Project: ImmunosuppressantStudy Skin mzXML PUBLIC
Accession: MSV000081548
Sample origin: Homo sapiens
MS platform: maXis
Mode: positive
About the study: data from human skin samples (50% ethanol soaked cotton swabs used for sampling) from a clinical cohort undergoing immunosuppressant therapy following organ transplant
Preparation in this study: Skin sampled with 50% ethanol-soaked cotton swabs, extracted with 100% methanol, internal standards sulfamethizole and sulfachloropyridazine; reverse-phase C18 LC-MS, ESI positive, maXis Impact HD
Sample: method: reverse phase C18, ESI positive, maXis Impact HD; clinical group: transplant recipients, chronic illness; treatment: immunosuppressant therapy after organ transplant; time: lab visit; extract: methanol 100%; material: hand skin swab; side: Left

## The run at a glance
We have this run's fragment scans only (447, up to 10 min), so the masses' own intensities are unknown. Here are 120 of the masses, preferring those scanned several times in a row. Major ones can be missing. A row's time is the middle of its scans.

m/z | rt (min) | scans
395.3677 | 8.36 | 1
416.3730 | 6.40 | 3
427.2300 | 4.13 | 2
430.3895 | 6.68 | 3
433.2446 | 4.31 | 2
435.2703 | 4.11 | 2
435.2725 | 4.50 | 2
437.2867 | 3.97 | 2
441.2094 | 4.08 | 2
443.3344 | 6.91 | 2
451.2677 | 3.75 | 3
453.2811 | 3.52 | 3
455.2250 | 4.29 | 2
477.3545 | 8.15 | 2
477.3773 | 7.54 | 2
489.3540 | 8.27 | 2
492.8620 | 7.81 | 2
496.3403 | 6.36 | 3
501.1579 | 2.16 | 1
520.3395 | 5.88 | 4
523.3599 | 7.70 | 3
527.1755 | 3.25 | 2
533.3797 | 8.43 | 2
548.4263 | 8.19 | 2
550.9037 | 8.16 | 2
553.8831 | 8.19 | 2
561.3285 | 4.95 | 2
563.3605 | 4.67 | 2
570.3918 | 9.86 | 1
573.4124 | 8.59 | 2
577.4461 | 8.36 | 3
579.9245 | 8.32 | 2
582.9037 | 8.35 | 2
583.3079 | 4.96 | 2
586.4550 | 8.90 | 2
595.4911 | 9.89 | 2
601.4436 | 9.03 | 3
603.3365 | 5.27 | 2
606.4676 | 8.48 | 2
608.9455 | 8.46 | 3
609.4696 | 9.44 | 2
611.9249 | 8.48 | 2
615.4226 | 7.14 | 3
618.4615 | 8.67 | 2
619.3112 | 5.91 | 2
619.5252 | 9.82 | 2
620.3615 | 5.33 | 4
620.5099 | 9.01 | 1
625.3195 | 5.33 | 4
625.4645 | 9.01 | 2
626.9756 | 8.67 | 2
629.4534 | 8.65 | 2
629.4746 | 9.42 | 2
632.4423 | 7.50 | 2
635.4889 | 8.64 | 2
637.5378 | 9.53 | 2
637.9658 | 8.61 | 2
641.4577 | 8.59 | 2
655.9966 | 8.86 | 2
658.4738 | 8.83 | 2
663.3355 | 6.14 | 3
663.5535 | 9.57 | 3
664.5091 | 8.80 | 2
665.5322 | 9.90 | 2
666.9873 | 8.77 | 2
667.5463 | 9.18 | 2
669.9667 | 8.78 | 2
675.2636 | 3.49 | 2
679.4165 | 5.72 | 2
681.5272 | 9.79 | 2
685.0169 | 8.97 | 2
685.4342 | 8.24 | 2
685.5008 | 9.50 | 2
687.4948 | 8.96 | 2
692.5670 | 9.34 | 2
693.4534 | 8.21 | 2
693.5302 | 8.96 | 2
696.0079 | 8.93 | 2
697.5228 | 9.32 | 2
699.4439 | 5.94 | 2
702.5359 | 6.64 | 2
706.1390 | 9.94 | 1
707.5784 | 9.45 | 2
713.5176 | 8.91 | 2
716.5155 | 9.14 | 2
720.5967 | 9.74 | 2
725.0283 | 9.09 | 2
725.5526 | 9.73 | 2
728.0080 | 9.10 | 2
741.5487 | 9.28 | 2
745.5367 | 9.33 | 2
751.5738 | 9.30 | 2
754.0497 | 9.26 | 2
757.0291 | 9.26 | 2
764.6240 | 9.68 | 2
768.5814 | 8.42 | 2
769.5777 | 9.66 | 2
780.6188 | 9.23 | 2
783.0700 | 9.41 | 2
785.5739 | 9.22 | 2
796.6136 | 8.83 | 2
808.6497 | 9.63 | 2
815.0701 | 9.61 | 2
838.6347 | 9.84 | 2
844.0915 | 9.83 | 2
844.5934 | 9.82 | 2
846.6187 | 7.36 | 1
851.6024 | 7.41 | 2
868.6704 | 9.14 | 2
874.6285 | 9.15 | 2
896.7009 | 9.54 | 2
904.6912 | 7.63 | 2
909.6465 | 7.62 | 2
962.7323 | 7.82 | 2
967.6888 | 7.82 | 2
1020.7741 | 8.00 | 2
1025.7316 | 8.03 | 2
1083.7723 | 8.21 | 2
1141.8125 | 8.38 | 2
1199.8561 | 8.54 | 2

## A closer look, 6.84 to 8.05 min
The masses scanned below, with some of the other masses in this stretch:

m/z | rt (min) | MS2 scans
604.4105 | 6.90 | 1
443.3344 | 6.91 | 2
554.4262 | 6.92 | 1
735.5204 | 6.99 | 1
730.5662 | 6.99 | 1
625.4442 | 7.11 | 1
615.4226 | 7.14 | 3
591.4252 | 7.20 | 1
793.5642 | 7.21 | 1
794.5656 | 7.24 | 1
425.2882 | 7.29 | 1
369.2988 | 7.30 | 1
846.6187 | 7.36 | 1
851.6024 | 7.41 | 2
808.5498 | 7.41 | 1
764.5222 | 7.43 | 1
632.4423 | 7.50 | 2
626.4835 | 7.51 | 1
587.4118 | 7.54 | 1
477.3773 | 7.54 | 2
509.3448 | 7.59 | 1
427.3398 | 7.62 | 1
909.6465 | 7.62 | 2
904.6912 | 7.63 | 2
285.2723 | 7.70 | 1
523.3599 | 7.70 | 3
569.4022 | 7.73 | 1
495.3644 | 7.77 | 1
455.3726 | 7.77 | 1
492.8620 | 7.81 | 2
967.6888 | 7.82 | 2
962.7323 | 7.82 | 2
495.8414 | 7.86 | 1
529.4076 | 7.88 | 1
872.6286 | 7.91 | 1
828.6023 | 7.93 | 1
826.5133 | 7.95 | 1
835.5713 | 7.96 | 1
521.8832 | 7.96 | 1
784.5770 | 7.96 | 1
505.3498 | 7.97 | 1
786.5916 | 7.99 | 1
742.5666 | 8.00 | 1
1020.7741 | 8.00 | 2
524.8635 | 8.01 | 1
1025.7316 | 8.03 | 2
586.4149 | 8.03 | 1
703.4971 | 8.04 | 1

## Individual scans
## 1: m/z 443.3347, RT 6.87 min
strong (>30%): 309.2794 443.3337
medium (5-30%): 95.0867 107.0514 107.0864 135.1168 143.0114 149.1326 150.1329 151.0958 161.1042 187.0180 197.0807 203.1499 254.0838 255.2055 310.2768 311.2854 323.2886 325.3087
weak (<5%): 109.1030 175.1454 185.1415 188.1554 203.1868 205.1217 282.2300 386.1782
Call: Low-mass fragments fit 149.1326 C11H17+, 135.1168 C10H15+, 107.0864 C8H11+. Formula: undetermined. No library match.

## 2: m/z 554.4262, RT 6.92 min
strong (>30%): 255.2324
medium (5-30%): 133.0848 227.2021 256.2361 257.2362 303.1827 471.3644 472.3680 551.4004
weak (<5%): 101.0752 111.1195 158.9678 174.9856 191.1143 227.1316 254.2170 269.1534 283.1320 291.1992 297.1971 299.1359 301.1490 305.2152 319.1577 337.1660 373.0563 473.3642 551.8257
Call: Tentative composition C28H60NO9+.
Peak formulas, by exact mass: 255.2324: C16H31O2+ | 227.2021: C14H27O2+

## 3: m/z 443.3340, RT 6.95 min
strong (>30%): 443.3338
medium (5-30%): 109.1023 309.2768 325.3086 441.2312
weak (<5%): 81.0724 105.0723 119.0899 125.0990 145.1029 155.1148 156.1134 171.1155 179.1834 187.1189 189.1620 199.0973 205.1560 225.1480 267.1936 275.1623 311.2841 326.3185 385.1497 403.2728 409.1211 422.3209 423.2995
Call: Tentative composition C23H48NaO6+. This ion alone may not settle the call.

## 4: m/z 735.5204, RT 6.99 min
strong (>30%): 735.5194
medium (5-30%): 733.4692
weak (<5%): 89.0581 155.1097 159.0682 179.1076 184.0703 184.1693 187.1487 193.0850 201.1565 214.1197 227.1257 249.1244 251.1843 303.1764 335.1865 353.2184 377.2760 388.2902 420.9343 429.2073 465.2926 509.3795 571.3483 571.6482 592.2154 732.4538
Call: Tentative composition C37H76NaO12+. A better scan would help confirm this.

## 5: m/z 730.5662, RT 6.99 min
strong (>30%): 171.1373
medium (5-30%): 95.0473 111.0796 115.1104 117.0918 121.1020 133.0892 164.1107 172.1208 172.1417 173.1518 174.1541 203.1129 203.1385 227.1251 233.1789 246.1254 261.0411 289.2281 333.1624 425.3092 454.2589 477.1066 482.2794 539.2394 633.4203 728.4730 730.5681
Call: Tentative composition C37H80NO12+. A better scan would help confirm this.
Peak formulas, by exact mass: 730.5681: C37H80NO12+ (precursor) | 425.3092: C21H45O8+ | 171.1373: C10H19O2+ | 121.1020: C9H13+ | 117.0918: C6H13O2+ | 111.0796: C7H11O+
Structure candidates for C37H76O12 [M+NH4]+, most likely first: CCCCOCC(C)OCC(C)OCC(C)OCC(C)OCC(C)OCC(C)OCC(C)OCC(C)OCC(C)OCC(C)OCC(C)O (0.11) | other (0.89)

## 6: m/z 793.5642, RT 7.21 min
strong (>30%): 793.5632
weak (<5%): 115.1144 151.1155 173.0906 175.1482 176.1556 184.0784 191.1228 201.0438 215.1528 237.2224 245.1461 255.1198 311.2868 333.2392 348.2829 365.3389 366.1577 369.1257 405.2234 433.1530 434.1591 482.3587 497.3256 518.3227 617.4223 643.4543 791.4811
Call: Tentative composition C40H82NaO13+. This ion alone may not settle the call.

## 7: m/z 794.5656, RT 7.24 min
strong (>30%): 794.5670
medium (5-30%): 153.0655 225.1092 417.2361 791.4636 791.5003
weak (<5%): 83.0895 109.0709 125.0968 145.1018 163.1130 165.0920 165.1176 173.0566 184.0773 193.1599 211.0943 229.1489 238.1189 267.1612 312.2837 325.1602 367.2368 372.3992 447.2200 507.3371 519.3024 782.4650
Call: Tentative composition C45H81NO8P+. A better scan would help confirm this.

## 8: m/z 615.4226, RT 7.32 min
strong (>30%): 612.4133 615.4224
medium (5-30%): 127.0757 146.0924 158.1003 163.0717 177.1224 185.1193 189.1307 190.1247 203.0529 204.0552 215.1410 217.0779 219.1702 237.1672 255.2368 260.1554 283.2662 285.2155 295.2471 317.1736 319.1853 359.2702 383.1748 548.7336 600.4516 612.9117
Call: Tentative composition C35H60NaO7+.

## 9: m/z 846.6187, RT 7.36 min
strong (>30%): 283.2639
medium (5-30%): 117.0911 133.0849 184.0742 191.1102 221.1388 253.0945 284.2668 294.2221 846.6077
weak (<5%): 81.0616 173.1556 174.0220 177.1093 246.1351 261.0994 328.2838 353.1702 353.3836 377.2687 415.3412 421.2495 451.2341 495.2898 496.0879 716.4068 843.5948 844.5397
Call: Tentative composition C46H89NO10P+.
Peak formulas, by exact mass: 421.2495: C24H38O4P+ | 415.3412: C24H47O5+ | 377.2687: C23H37O4+ | 353.1702: C15H30O7P+ | 328.2838: C19H38NO3+ | 294.2221: C21H28N+ | 283.2639: C18H35O2+ | 184.0742: C5H15NO4P+ | 117.0911: C6H13O2+

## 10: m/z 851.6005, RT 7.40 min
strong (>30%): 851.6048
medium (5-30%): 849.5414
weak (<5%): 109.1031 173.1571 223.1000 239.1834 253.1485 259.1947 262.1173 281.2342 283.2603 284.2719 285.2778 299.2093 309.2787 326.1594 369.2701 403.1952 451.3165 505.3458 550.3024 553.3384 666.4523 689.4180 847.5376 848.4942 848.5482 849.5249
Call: Tentative composition C43H88NaO14+. This ion alone may not settle the call.

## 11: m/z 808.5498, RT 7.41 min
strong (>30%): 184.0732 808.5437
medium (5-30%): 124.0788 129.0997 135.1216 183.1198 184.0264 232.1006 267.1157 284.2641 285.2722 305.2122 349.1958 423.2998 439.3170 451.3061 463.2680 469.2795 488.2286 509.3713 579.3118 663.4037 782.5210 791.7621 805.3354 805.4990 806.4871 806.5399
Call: Tentative composition C45H79NO9P+.
Peak formulas, by exact mass: 808.5437: C45H79NO9P+ (precursor) | 663.4037: C37H60O8P+ | 579.3118: C31H48O8P+ | 451.3061: C26H43O6+ | 439.3170: C22H48O6P+ | 423.2998: C25H44O3P+ | 349.1958: C27H25+ | 305.2122: C19H29O3+ | 184.0732: C5H15NO4P+

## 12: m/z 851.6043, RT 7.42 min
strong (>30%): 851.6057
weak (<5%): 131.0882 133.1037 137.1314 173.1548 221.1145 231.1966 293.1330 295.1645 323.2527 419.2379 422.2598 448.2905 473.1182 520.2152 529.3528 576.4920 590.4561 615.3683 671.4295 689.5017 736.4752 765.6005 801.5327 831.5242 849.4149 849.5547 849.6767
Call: Ion formula C43H88NaO14+; adduct and structure open. This ion alone may not settle the call.

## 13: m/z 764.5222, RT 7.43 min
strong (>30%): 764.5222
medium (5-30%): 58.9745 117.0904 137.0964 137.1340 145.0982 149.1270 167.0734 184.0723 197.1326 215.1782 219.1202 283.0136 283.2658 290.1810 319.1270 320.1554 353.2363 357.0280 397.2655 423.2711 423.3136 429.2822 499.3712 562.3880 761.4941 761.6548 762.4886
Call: Tentative composition C43H75NO8P+.
Peak formulas, by exact mass: 764.5222: C43H75NO8P+ (precursor) | 562.3880: C29H57NO7P+ | 353.2363: C23H31NO2+• | 215.1782: C16H23+ | 197.1326: C15H17+ | 184.0723: C5H15NO4P+ | 167.0734: C12H9N+• | 137.0964: C9H13O+ | 117.0904: C6H13O2+

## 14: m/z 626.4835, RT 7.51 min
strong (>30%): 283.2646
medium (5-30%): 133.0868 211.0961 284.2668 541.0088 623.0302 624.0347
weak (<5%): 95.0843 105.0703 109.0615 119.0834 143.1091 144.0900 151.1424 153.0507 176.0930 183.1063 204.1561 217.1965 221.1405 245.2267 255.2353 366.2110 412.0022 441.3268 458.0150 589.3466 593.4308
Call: [M+NH4]+ of C32H64O10; a weak lead is CCCCCCCCCCCCCCCC(=O)OCCOCCOCCOCCOCCOCCOCCOCCO or something close to it. A better scan would help confirm this.
Peak formulas, by exact mass: 283.2646: C18H35O2+ | 211.0961: C11H15O4+ | 176.0930: C7H14NO4+ | 133.0868: C6H13O3+

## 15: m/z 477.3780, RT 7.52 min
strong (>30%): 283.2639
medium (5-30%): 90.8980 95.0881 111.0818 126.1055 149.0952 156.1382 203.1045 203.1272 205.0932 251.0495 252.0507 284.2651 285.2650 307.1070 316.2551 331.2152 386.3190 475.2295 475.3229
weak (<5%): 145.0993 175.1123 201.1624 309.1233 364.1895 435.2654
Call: Tentative composition C26H53O7+.
Peak formulas, by exact mass: 283.2639: C18H35O2+ | 203.1272: C10H19O4+ | 149.0952: C10H13O+

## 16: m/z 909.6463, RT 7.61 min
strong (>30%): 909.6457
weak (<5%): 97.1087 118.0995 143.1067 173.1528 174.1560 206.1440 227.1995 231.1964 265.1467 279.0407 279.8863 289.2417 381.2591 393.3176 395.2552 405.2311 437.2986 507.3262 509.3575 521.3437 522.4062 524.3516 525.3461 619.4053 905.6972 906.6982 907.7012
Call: Tentative composition C46H94NaO15+. This ion alone may not settle the call.

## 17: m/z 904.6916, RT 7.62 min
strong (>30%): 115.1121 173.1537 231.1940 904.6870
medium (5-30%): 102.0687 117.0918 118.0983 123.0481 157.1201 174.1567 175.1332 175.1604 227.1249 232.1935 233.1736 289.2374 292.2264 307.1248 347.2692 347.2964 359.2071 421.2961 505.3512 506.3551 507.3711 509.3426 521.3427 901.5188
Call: Tentative composition C46H98NO15+. This ion alone may not settle the call.
Peak formulas, by exact mass: 904.6870: C46H98NO15+ (precursor) | 421.2961: C25H41O5+ | 359.2071: C18H31O7+ | 347.2964: C23H39O2+ | 292.2264: C18H30NO2+ | 289.2374: C16H33O4+ | 233.1736: C12H25O4+ | 175.1332: C9H19O3+ | 173.1537: C10H21O2+ | 117.0918: C6H13O2+ | 115.1121: C7H15O+

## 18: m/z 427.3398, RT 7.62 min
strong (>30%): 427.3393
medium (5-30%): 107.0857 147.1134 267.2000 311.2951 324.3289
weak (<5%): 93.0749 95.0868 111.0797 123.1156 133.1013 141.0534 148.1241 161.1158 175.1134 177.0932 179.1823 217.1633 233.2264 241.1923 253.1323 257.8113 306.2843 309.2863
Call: Low-mass fragments fit 133.1013 C10H13+, 107.0857 C8H11+. Formula: undetermined. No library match.

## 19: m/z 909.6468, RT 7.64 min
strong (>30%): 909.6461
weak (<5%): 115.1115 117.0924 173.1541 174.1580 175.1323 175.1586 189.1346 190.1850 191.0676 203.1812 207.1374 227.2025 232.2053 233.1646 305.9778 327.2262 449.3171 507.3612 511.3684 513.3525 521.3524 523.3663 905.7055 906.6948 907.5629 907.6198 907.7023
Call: Tentative composition C46H94NaO15+. This ion alone may not settle the call.

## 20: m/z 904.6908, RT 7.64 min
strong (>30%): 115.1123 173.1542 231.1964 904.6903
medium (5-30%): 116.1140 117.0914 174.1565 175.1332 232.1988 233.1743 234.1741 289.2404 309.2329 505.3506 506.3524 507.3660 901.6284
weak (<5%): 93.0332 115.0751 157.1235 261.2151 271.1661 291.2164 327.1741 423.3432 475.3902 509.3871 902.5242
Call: Tentative composition C46H98NO15+.
Peak formulas, by exact mass: 904.6903: C46H98NO15+ (precursor) | 291.2164: C15H31O5+ | 233.1743: C12H25O4+ | 231.1964: C13H27O3+ | 175.1332: C9H19O3+ | 173.1542: C10H21O2+ | 117.0914: C6H13O2+ | 115.1123: C7H15O+ | 115.0751: C6H11O2+
Structure candidates for C46H94O15 [M+NH4]+, most likely first: CCCCOCC(C)OCC(C)OCC(C)OCC(C)OCC(C)OCC(C)OCC(C)OCC(C)OCC(C)OCC(C)OCC(C)OCC(C)OCC(C)OCC(C)O (0.43) | CCCCOC(C)COC(C)COC(C)COC(C)COC(C)COC(C)COC(C)COC(C)COC(C)COC(C)COC(C)COC(C)COC(C)COC(C)CO (0.09) | other (0.48)

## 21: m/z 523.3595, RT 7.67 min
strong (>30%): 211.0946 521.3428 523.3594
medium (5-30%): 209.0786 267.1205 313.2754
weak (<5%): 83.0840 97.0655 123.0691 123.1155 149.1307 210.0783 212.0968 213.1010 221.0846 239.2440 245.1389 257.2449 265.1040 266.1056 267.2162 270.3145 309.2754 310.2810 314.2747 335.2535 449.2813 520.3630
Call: Ion formula C28H52NaO7+; adduct and structure open. Likely class: Glycerolipids.
Peak formulas, by exact mass: 523.3594: C28H52NaO7+ (precursor) | 313.2754: C19H37O3+ | 309.2754: C18H38NaO2+ | 267.1205: C12H20NaO5+ | 265.1040: C12H18NaO5+ | 245.1389: C12H21O5+ | 211.0946: C9H16NaO4+ | 209.0786: C9H14NaO4+ | 97.0655: C6H9O+

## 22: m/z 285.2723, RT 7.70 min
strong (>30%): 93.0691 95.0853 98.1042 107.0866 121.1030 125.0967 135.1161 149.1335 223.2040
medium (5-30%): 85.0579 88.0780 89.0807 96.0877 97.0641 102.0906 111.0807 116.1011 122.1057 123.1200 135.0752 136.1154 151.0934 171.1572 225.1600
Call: Formula: undetermined. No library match.

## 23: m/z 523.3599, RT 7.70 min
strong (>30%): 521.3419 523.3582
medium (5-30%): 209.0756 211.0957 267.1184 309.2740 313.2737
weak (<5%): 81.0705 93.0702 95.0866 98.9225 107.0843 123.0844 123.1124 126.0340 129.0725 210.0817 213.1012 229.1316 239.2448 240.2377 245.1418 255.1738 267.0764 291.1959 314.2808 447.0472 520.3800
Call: Ion formula C28H52NaO7+; adduct and structure open. A better scan would help confirm this.

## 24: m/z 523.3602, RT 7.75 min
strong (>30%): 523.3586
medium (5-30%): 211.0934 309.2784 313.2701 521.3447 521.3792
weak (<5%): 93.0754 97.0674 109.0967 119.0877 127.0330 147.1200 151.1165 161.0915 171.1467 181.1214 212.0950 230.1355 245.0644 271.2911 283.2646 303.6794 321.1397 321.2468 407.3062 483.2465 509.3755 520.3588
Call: Tentative composition C28H52NaO7+. A better scan would help confirm this.

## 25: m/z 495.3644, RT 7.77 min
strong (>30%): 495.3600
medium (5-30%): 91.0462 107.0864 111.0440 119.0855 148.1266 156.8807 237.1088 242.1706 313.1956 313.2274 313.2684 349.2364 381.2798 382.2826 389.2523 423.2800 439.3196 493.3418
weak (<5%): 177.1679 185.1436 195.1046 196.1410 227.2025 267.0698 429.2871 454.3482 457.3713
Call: Low-mass fragments fit 119.0855 C9H11+, 107.0864 C8H11+. Formula: undetermined. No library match.

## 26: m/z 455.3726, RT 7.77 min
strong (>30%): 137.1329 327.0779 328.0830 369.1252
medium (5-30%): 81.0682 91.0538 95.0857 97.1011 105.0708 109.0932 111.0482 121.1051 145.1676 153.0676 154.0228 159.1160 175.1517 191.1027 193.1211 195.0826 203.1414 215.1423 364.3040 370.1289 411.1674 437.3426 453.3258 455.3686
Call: Tentative composition C27H51O5+. This ion alone may not settle the call. Some main peaks are unassigned, so the spectrum may be mixed.

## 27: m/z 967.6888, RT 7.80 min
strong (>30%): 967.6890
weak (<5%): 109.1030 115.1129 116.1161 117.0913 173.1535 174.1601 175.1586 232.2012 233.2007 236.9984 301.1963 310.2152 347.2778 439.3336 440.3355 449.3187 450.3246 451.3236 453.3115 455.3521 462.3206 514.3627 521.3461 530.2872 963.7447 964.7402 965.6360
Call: Low-mass fragments fit 174.1601 C8H20N3O+, 117.0913 C6H13O2+. Formula: undetermined. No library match.

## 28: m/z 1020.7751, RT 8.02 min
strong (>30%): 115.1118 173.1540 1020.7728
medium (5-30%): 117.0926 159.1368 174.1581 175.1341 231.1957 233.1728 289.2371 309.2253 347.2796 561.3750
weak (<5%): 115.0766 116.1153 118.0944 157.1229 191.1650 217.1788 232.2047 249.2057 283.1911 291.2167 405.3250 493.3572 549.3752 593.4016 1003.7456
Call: Tentative composition C52H110NO17+.
Peak formulas, by exact mass: 1020.7728: C52H110NO17+ (precursor) | 1003.7456: C52H107O17+ (NH3 lost) | 347.2796: C19H39O5+ | 309.2253: C15H33O6+ | 291.2167: C15H31O5+ | 289.2371: C16H33O4+ | 231.1957: C13H27O3+ | 191.1650: C10H23O3+ | 175.1341: C9H19O3+ | 173.1540: C10H21O2+ | 115.1118: C7H15O+
Structure candidates for C52H106O17 [M+NH4]+, most likely first: CCCCOCC(C)OCC(C)OCC(C)OCC(C)OCC(C)OCC(C)OCC(C)OCC(C)OCC(C)OCC(C)OCC(C)OCC(C)OCC(C)OCC(C)OCC(C)OCC(C)O (0.48) | other (0.52)

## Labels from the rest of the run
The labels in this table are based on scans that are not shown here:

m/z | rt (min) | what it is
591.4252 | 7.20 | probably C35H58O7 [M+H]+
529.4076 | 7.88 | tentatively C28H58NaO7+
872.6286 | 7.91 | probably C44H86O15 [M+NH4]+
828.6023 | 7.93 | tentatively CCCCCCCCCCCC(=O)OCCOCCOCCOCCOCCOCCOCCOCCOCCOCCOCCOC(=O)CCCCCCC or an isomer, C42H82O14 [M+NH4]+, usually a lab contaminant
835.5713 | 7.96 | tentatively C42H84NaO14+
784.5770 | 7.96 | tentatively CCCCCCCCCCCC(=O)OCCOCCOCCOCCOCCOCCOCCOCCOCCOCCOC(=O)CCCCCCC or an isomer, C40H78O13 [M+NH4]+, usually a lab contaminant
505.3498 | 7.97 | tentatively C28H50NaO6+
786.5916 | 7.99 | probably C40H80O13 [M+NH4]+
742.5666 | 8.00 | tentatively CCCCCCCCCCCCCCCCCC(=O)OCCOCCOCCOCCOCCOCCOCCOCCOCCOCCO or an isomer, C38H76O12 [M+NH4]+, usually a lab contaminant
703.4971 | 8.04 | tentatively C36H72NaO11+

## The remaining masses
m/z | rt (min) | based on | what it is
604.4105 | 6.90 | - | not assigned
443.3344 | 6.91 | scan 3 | tentatively C23H48NaO6+
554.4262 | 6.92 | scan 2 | tentatively C28H60NO9+
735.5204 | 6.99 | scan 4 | tentatively C37H76NaO12+
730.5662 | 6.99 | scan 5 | tentatively C37H80NO12+
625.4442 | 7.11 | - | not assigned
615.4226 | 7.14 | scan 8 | tentatively C35H60NaO7+
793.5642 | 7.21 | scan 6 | tentatively C40H82NaO13+
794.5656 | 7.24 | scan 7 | tentatively C45H81NO8P+
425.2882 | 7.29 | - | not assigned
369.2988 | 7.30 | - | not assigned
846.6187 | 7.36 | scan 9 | tentatively C46H89NO10P+
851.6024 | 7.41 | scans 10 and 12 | tentatively C43H88NaO14+
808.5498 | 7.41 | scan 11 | tentatively C45H79NO9P+
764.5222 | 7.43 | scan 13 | tentatively C43H75NO8P+
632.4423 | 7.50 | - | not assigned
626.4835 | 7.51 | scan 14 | tentatively CCCCCCCCCCCCCCCC(=O)OCCOCCOCCOCCOCCOCCOCCOCCO or an isomer, C32H64O10 [M+NH4]+, usually a lab contaminant
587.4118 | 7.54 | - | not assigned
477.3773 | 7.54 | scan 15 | tentatively C26H53O7+
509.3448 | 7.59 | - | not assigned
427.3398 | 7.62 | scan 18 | not assigned
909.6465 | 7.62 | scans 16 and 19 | tentatively C46H94NaO15+
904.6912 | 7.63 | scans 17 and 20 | tentatively C46H98NO15+
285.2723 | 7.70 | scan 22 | not assigned
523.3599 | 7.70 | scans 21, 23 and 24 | C28H52NaO7+
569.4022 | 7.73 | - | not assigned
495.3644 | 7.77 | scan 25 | not assigned
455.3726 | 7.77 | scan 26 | tentatively C27H51O5+ (the spectrum may be mixed)
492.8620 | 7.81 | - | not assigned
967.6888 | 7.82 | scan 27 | not assigned
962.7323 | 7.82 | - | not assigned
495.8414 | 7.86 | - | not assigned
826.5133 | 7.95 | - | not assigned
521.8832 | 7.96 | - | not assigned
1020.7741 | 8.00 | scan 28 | tentatively C52H110NO17+
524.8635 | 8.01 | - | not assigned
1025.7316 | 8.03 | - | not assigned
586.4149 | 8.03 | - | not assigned